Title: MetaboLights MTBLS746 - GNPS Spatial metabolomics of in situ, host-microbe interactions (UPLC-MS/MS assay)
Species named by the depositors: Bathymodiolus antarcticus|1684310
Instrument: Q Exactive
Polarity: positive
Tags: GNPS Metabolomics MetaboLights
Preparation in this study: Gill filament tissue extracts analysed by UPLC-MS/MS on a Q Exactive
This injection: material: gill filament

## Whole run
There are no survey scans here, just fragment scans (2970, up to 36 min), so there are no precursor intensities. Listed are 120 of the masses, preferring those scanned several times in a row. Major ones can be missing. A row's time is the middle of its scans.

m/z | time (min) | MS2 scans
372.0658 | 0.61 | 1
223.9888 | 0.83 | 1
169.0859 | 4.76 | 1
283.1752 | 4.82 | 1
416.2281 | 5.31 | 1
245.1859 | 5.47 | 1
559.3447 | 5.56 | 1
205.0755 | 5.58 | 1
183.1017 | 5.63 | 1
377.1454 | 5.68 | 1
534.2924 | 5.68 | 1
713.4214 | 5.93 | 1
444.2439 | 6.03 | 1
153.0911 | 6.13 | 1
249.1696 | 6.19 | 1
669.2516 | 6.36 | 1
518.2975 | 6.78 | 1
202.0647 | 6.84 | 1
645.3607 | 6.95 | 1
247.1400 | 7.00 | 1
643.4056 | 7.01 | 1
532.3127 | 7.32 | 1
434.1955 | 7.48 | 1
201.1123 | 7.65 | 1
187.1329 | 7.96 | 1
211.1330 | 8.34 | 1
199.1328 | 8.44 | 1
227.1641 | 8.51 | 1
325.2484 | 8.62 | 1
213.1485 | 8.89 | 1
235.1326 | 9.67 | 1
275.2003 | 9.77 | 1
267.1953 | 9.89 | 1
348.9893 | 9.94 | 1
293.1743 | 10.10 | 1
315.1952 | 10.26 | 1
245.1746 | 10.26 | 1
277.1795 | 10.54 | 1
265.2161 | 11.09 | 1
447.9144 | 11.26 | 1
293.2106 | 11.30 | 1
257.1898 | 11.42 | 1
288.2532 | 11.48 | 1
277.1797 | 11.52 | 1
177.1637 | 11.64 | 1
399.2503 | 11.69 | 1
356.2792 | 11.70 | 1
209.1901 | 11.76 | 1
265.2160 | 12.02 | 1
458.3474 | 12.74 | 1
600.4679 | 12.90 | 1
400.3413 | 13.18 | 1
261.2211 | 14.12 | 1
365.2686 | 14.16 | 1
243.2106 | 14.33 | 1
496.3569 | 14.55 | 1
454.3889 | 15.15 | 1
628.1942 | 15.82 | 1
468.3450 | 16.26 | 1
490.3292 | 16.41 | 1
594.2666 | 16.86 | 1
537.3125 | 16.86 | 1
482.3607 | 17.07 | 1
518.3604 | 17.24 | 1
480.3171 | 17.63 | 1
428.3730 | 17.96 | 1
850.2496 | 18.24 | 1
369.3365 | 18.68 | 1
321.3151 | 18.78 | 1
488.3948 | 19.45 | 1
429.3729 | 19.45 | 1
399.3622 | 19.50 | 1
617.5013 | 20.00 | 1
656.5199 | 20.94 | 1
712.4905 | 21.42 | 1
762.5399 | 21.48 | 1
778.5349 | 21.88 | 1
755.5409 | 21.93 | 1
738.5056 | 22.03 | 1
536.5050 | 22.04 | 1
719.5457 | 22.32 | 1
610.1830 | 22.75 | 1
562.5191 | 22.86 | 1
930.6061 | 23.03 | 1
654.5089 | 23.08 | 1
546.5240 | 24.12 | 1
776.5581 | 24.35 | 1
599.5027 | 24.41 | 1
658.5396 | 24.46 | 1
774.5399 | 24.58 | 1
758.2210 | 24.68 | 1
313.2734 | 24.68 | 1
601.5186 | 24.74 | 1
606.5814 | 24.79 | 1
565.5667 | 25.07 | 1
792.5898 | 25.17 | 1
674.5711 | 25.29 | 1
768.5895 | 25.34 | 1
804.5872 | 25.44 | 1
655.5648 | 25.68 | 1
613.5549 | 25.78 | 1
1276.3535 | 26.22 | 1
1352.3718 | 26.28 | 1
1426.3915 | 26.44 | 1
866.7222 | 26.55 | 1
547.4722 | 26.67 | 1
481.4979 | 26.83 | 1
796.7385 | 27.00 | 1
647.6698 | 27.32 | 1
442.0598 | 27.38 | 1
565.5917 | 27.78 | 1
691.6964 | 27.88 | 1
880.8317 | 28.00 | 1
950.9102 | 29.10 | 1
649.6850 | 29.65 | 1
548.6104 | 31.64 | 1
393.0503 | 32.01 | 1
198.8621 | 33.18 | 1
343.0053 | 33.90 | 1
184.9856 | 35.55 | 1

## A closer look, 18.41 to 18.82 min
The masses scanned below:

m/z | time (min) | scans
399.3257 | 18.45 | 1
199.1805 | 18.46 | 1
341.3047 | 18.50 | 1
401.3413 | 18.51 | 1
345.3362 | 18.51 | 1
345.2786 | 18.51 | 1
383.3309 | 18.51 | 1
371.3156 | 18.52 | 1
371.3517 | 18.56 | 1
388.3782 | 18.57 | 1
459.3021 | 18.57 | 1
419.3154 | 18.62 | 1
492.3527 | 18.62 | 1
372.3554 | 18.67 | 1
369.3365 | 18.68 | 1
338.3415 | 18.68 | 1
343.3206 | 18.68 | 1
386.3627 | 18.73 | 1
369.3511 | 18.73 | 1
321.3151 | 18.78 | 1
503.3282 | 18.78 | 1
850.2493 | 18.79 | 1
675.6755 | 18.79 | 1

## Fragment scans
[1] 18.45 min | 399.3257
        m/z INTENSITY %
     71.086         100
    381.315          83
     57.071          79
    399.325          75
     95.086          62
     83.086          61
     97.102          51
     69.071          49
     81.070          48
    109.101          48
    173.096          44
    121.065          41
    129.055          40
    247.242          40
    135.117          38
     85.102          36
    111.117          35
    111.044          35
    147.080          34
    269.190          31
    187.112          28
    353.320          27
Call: Composition C27H43O2+; not identified further. (p = 0.97). Class: Steroids and steroid derivatives.
Assigned peaks: 57.071 C4H9+ | 69.071 C5H9+ | 71.086 C5H11+ | 81.070 C6H9+ | 83.086 C6H11+ | 85.102 C6H13+ | 95.086 C7H11+ | 97.102 C7H13+ | 109.101 C8H13+ | 111.044 C6H7O2+ | 111.117 C8H15+ | 121.065 C8H9O+ | 135.117 C10H15+ | 147.080 C10H11O+ | 173.096 C12H13O+ | 187.112 C13H15O+ | 247.242 C18H31+ | 269.190 C19H25O+ | 353.320 C26H41+ | 399.325 C27H43O2+ (precursor)
Candidates, with the chance of each: 0.07 CC(C)CCCC(C)C1CCC2C3CCC45OC4C(=O)C=CC5(C)C3CCC12C as [M+H]+ | 0.07 CC(C)CCCC(C)C1CCC2C3C=CC4=CC(=O)C(O)CC4(C)C3CCC12C as [M+H]+ | 0.06 CC(C)CCCC(C)C1CCC2C3CC(O)C4=CC(=O)C(O)CC4(C)C3CCC12C as [M+H-H2O]+ | 0.05 CC(C)CCCC(C)C1CCC2C3CCC4=CC(=O)C(O)(O)CC4(C)C3CCC12C as [M+H-H2O]+ | 0.04 CC(C)CCCC(C)C1CCC2C3CCC4=CC(=O)CC(O)(O)C4(C)C3CCC12C as [M+H-H2O]+ | 0.71 none of these

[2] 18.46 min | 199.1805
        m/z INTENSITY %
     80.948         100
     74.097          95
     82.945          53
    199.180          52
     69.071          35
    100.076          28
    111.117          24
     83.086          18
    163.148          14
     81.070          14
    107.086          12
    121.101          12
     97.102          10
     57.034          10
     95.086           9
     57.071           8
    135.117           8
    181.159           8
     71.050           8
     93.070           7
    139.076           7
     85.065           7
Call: Best ion formula, uncertain: C11H23N2O+. Another ion of the same compound would help confirm this. (p = 0.60).
Assigned peaks: 57.034 C3H5O+ | 57.071 C4H9+ | 69.071 C5H9+ | 71.050 C4H7O+ | 74.097 C4H12N+ | 81.070 C6H9+ | 83.086 C6H11+ | 85.065 C5H9O+ | 93.070 C7H9+ | 95.086 C7H11+ | 97.102 C7H13+ | 100.076 C5H10NO+ | 107.086 C8H11+ | 111.117 C8H15+ | 121.101 C9H13+ | 135.117 C10H15+ | 199.180 C11H23N2O+ (precursor)

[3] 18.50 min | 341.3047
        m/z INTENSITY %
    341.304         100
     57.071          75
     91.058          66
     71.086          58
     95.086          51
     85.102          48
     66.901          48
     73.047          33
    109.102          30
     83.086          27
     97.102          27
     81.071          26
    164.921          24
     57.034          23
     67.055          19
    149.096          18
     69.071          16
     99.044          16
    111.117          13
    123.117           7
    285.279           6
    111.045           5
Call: By mass alone: 123.117 C9H15+, 111.117 C8H15+, 111.045 C6H7O2+, 109.102 C8H13+, 99.044 C5H7O2+, 97.102 C7H13+, 95.086 C7H11+, 85.102 C6H13+, 83.086 C6H11+, 81.071 C6H9+, 71.086 C5H11+. No confident formula. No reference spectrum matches.

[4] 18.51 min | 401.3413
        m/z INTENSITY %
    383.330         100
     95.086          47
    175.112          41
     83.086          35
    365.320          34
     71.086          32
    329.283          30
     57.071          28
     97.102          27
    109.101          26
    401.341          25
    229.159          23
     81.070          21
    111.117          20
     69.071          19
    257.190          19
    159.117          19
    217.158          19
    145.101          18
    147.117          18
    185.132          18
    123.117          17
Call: C27H45O2+; most likely C27H44O2 as [M+H]+. No structure assigned. (p = 0.84).
Assigned peaks: 57.071 C4H9+ | 69.071 C5H9+ | 71.086 C5H11+ | 81.070 C6H9+ | 83.086 C6H11+ | 95.086 C7H11+ | 97.102 C7H13+ | 109.101 C8H13+ | 111.117 C8H15+ | 123.117 C9H15+ | 145.101 C11H13+ | 147.117 C11H15+ | 159.117 C12H15+ | 175.112 C12H15O+ | 185.132 C14H17+ | 217.158 C15H21O+ | 229.159 C16H21O+ | 401.341 C27H45O2+ (precursor)
Candidates for C27H44O2 [M+H]+, with the chance of each: 0.09 7alpha-Hydroxy-4-cholesten-3-one, CC(C)CCCC(C)C1CCC2C3C(O)C=C4CC(=O)CCC4(C)C3CCC12C | 0.09 CC(C)CCCC(C)C1CCC2C3CC(O)C4=CC(=O)CCC4(C)C3CCC12C | 0.03 CC(C)CCCC(C)C1CCC2C3C(O)CC4=CCC(=O)CC4(C)C3CCC12C | 0.79 none of these

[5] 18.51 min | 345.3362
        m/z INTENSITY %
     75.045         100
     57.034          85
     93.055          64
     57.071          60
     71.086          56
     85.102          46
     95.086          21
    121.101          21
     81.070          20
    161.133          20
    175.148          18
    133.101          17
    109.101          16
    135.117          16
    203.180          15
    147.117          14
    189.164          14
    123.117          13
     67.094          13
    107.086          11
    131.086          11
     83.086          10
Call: [M+H]+ of MG O-18:0, C21H44O3. (p = 0.92).
Assigned peaks: 57.034 C3H5O+ | 57.071 C4H9+ | 71.086 C5H11+ | 75.045 C3H7O2+ | 81.070 C6H9+ | 83.086 C6H11+ | 85.102 C6H13+ | 93.055 C3H9O3+ | 95.086 C7H11+ | 107.086 C8H11+ | 109.101 C8H13+ | 121.101 C9H13+ | 123.117 C9H15+ | 135.117 C10H15+

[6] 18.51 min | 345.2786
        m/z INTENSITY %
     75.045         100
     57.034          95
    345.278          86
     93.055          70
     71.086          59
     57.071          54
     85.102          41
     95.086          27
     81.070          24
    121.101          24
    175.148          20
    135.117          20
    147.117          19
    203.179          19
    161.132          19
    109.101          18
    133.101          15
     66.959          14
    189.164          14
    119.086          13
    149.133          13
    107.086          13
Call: Best ion formula, uncertain: C23H37O2+. (p = 0.89).
Assigned peaks: 57.034 C3H5O+ | 57.071 C4H9+ | 71.086 C5H11+ | 75.045 C3H7O2+ | 81.070 C6H9+ | 85.102 C6H13+ | 95.086 C7H11+ | 107.086 C8H11+ | 109.101 C8H13+ | 119.086 C9H11+ | 121.101 C9H13+ | 133.101 C10H13+ | 135.117 C10H15+ | 147.117 C11H15+ | 149.133 C11H17+ | 161.132 C12H17+ | 175.148 C13H19+ | 189.164 C14H21+ | 203.179 C15H23+ | 345.278 C23H37O2+ (precursor)

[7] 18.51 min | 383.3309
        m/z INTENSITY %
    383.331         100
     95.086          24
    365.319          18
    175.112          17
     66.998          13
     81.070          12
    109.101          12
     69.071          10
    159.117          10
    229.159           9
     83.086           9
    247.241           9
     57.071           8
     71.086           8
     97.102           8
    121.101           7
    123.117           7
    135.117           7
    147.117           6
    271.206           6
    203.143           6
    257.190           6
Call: Appears at about the same time as scan 4, and the two masses fit one molecule, C27H44O2, as [M+H]+ there and [M+H-H2O]+ here. So this ion is probably C27H43O+.
Assigned peaks: 57.071 C4H9+ | 69.071 C5H9+ | 71.086 C5H11+ | 81.070 C6H9+ | 83.086 C6H11+ | 95.086 C7H11+ | 97.102 C7H13+ | 109.101 C8H13+ | 121.101 C9H13+ | 123.117 C9H15+ | 135.117 C10H15+ | 147.117 C11H15+ | 159.117 C12H15+ | 175.112 C12H15O+ | 203.143 C14H19O+ | 229.159 C16H21O+ | 257.190 C18H25O+ | 271.206 C19H27O+ | 383.331 C27H43O+ (precursor)

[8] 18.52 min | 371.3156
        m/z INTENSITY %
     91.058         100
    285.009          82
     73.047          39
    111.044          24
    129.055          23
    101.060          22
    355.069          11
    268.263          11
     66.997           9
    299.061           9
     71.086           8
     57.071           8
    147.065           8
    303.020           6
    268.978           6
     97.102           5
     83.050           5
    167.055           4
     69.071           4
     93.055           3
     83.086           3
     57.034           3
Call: C22H43O4+; most likely C22H42O4 as [M+H]+. No structure assigned. Much of the strong signal is not assigned to this ion.

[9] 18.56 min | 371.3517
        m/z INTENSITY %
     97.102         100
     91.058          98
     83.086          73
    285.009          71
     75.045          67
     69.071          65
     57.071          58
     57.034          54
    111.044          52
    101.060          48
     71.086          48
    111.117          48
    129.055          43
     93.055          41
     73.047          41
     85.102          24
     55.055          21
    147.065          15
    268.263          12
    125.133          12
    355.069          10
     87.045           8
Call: Best ion formula, uncertain: C23H47O3+. (p = 0.85).
Assigned peaks: 55.055 C4H7+ | 57.034 C3H5O+ | 57.071 C4H9+ | 69.071 C5H9+ | 71.086 C5H11+ | 75.045 C3H7O2+ | 83.086 C6H11+ | 85.102 C6H13+ | 87.045 C4H7O2+ | 93.055 C3H9O3+ | 97.102 C7H13+ | 101.060 C5H9O2+ | 111.117 C8H15+ | 125.133 C9H17+

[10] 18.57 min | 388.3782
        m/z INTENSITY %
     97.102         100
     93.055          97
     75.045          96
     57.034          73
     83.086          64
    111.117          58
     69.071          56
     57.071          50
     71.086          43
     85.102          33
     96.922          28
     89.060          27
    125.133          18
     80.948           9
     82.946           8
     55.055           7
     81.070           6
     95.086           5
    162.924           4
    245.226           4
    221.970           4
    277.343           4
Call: C23H50NO3+; most likely C23H46O3 as [M+NH4]+. No structure assigned. (p = 0.93).
Assigned peaks: 55.055 C4H7+ | 57.034 C3H5O+ | 57.071 C4H9+ | 69.071 C5H9+ | 71.086 C5H11+ | 75.045 C3H7O2+ | 81.070 C6H9+ | 83.086 C6H11+ | 85.102 C6H13+ | 93.055 C3H9O3+ | 95.086 C7H11+ | 97.102 C7H13+ | 111.117 C8H15+ | 125.133 C9H17+

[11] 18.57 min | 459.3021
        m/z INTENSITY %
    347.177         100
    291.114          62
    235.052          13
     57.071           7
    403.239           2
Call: Best ion formula, uncertain: C28H44O3P+.

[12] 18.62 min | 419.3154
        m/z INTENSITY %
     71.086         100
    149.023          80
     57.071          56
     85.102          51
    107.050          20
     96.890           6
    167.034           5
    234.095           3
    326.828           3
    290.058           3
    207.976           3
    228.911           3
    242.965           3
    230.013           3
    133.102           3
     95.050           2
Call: C26H43O4+; most likely C26H42O4 as [M+H]+. No structure assigned. (p = 0.97).
Assigned peaks: 57.071 C4H9+ | 71.086 C5H11+ | 85.102 C6H13+ | 107.050 C7H7O+ | 149.023 C8H5O3+ | 167.034 C8H7O4+

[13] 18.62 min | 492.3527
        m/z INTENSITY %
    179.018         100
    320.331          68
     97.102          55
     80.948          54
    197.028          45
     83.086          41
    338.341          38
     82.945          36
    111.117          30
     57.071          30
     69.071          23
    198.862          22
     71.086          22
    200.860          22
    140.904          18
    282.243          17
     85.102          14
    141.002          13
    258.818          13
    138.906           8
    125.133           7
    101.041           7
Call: By mass alone: 125.133 C9H17+, 111.117 C8H15+, 97.102 C7H13+, 85.102 C6H13+, 83.086 C6H11+, 71.086 C5H11+, 69.071 C5H9+. No confident formula. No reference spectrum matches.

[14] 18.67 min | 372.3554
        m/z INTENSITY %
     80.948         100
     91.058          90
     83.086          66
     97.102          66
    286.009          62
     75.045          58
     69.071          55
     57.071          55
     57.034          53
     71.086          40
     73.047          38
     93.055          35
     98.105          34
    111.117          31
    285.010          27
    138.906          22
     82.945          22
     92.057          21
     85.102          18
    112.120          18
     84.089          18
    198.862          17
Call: Best ion formula, uncertain: C23H47O3+. The selected precursor is its M+1 isotope peak.

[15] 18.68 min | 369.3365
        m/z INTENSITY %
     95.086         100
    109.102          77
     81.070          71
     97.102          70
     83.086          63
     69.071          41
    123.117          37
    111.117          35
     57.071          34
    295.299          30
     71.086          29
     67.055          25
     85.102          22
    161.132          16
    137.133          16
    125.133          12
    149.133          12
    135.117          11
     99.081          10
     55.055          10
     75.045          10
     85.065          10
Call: Composition C23H45O3+; not identified further. (p = 1.00).
Assigned peaks: 55.055 C4H7+ | 57.071 C4H9+ | 67.055 C5H7+ | 69.071 C5H9+ | 71.086 C5H11+ | 75.045 C3H7O2+ | 81.070 C6H9+ | 83.086 C6H11+ | 85.065 C5H9O+ | 85.102 C6H13+ | 95.086 C7H11+ | 97.102 C7H13+ | 99.081 C6H11O+ | 109.102 C8H13+ | 111.117 C8H15+ | 123.117 C9H15+ | 125.133 C9H17+ | 135.117 C10H15+ | 137.133 C10H17+ | 149.133 C11H17+ | 161.132 C12H17+

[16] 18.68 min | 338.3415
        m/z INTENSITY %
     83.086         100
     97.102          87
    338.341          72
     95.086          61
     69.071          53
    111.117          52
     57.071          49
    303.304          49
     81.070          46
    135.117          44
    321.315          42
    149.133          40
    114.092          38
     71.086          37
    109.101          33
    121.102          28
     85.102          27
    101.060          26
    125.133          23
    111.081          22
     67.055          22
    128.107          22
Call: Composition C22H44NO+; not identified further. (p = 1.00). Class: Fatty Acyls.
Assigned peaks: 57.071 C4H9+ | 67.055 C5H7+ | 69.071 C5H9+ | 71.086 C5H11+ | 81.070 C6H9+ | 83.086 C6H11+ | 85.102 C6H13+ | 95.086 C7H11+ | 97.102 C7H13+ | 109.101 C8H13+ | 111.081 C7H11O+ | 111.117 C8H15+ | 114.092 C6H12NO+ | 121.102 C9H13+ | 125.133 C9H17+ | 128.107 C7H14NO+ | 135.117 C10H15+ | 149.133 C11H17+ | 321.315 C22H41O+ | 338.341 C22H44NO+ (precursor)

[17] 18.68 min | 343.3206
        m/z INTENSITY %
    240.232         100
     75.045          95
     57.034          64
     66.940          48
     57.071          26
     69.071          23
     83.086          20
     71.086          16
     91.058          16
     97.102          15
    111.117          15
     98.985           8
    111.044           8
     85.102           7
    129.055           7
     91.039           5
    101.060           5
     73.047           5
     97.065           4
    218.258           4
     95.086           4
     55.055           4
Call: Composition C21H43O3+; not identified further. (p = 1.00). Class: Glycerolipids.
Assigned peaks: 57.034 C3H5O+ | 57.071 C4H9+ | 69.071 C5H9+ | 71.086 C5H11+ | 75.045 C3H7O2+ | 83.086 C6H11+ | 85.102 C6H13+ | 91.039 C3H7O3+ | 95.086 C7H11+ | 97.065 C6H9O+ | 97.102 C7H13+ | 101.060 C5H9O2+ | 111.117 C8H15+

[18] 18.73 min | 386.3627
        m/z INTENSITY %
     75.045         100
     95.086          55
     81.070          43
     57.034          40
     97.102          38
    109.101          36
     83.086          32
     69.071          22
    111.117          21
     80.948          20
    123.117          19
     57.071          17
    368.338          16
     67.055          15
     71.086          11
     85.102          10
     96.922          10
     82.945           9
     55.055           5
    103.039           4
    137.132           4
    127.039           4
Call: C23H48NO3+; most likely C23H44O3 as [M+NH4]+. No structure assigned. (p = 0.78).
Assigned peaks: 55.055 C4H7+ | 57.034 C3H5O+ | 57.071 C4H9+ | 67.055 C5H7+ | 69.071 C5H9+ | 71.086 C5H11+ | 75.045 C3H7O2+ | 81.070 C6H9+ | 83.086 C6H11+ | 85.102 C6H13+ | 95.086 C7H11+ | 97.102 C7H13+ | 103.039 C4H7O3+ | 109.101 C8H13+ | 111.117 C8H15+ | 123.117 C9H15+ | 137.132 C10H17+

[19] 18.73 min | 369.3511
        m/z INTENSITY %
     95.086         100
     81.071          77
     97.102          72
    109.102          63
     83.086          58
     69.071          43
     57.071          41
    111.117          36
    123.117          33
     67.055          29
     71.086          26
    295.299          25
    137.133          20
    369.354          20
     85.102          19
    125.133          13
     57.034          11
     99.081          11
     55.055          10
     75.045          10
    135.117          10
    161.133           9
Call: Composition C27H45+; not identified further. (p = 1.00).
Assigned peaks: 55.055 C4H7+ | 57.071 C4H9+ | 67.055 C5H7+ | 69.071 C5H9+ | 71.086 C5H11+ | 81.071 C6H9+ | 83.086 C6H11+ | 85.102 C6H13+ | 95.086 C7H11+ | 97.102 C7H13+ | 109.102 C8H13+ | 111.117 C8H15+ | 123.117 C9H15+ | 125.133 C9H17+ | 135.117 C10H15+ | 137.133 C10H17+ | 161.133 C12H17+ | 369.354 C27H45+ (precursor)

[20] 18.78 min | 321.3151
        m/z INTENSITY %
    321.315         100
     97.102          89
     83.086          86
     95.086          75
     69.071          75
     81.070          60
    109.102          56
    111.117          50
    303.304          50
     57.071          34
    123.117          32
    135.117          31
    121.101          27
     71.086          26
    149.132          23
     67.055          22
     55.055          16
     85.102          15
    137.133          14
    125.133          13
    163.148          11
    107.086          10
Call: Composition C22H41O+; not identified further. (p = 1.00). Class: Fatty Acyls. Possibly formed in the source.
Assigned peaks: 55.055 C4H7+ | 57.071 C4H9+ | 67.055 C5H7+ | 69.071 C5H9+ | 71.086 C5H11+ | 81.070 C6H9+ | 83.086 C6H11+ | 85.102 C6H13+ | 95.086 C7H11+ | 97.102 C7H13+ | 107.086 C8H11+ | 109.102 C8H13+ | 111.117 C8H15+ | 121.101 C9H13+ | 123.117 C9H15+ | 125.133 C9H17+ | 135.117 C10H15+ | 137.133 C10H17+ | 149.132 C11H17+ | 163.148 C12H19+ | 321.315 C22H41O+ (precursor)

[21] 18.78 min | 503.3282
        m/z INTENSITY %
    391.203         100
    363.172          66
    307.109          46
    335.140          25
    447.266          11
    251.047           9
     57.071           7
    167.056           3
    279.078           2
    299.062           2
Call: Composition C30H48O4P+; not identified further.

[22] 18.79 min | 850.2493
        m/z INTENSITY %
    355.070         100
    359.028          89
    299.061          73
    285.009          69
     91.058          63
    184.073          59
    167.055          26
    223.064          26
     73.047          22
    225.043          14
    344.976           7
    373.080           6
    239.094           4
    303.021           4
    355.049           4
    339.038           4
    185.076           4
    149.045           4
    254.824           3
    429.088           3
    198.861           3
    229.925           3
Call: Likely siloxane background ion. (p = 0.95)

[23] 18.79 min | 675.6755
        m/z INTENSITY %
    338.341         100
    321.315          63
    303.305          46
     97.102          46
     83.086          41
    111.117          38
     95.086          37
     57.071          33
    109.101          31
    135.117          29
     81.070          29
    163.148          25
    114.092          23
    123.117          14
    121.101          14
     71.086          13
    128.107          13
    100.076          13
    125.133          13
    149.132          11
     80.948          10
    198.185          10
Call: Composition C44H87N2O2+; not identified further. (p = 0.99).
Assigned peaks: 57.071 C4H9+ | 71.086 C5H11+ | 81.070 C6H9+ | 83.086 C6H11+ | 95.086 C7H11+ | 97.102 C7H13+ | 100.076 C5H10NO+ | 109.101 C8H13+ | 111.117 C8H15+ | 114.092 C6H12NO+ | 121.101 C9H13+ | 123.117 C9H15+ | 125.133 C9H17+ | 128.107 C7H14NO+ | 135.117 C10H15+ | 149.132 C11H17+ | 163.148 C12H19+ | 198.185 C12H24NO+ | 303.305 C22H39+

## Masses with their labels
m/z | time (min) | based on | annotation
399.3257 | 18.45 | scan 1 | C27H43O2+
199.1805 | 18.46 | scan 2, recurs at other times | tentatively C11H23N2O+ (perhaps background, or a peak's tail)
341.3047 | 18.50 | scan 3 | no label
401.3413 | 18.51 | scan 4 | probably C27H44O2 [M+H]+
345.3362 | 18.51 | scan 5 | MG O-18:0, C21H44O3 [M+H]+
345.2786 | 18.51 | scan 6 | tentatively C23H37O2+
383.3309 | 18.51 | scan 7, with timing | probably [M+H-H2O]+ of the molecule that gives 401.3413 (C27H44O2)
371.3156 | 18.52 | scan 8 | probably C22H42O4 [M+H]+ (the spectrum may be mixed)
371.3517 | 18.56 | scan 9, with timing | probably [M+H]+ of the molecule that gives 388.3782 (C23H46O3)
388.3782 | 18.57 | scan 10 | probably C23H46O3 [M+NH4]+
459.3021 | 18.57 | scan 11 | tentatively C28H44O3P+
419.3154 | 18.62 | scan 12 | probably C26H42O4 [M+H]+
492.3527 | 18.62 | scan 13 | no label
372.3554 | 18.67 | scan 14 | perhaps an isotope peak of C23H47O3+
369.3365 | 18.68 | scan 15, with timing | probably [M+H]+ of the molecule that gives 386.3627 (C23H44O3)
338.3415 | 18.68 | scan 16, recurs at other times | C22H44NO+ (perhaps background, or a peak's tail)
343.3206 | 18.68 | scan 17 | C21H43O3+
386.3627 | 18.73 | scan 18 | probably C23H44O3 [M+NH4]+
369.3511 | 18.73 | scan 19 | C27H45+
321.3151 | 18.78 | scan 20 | C22H41O+
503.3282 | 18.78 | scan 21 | probably C30H48O4P+
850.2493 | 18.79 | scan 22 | probably a siloxane background ion
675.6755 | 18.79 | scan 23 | C44H87N2O2+

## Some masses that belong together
- At 18.51 min, 2 masses probably come from one molecule, C27H44O2: 401.3413 [M+H]+ and 383.3309 [M+H-H2O]+.
- At 18.57 min, 2 masses probably come from one molecule, C23H46O3: 388.3782 [M+NH4]+ and 371.3517 [M+H]+.
- At 18.73 min, 2 masses probably come from one molecule, C23H44O3: 386.3627 [M+NH4]+ and 369.3365 [M+H]+.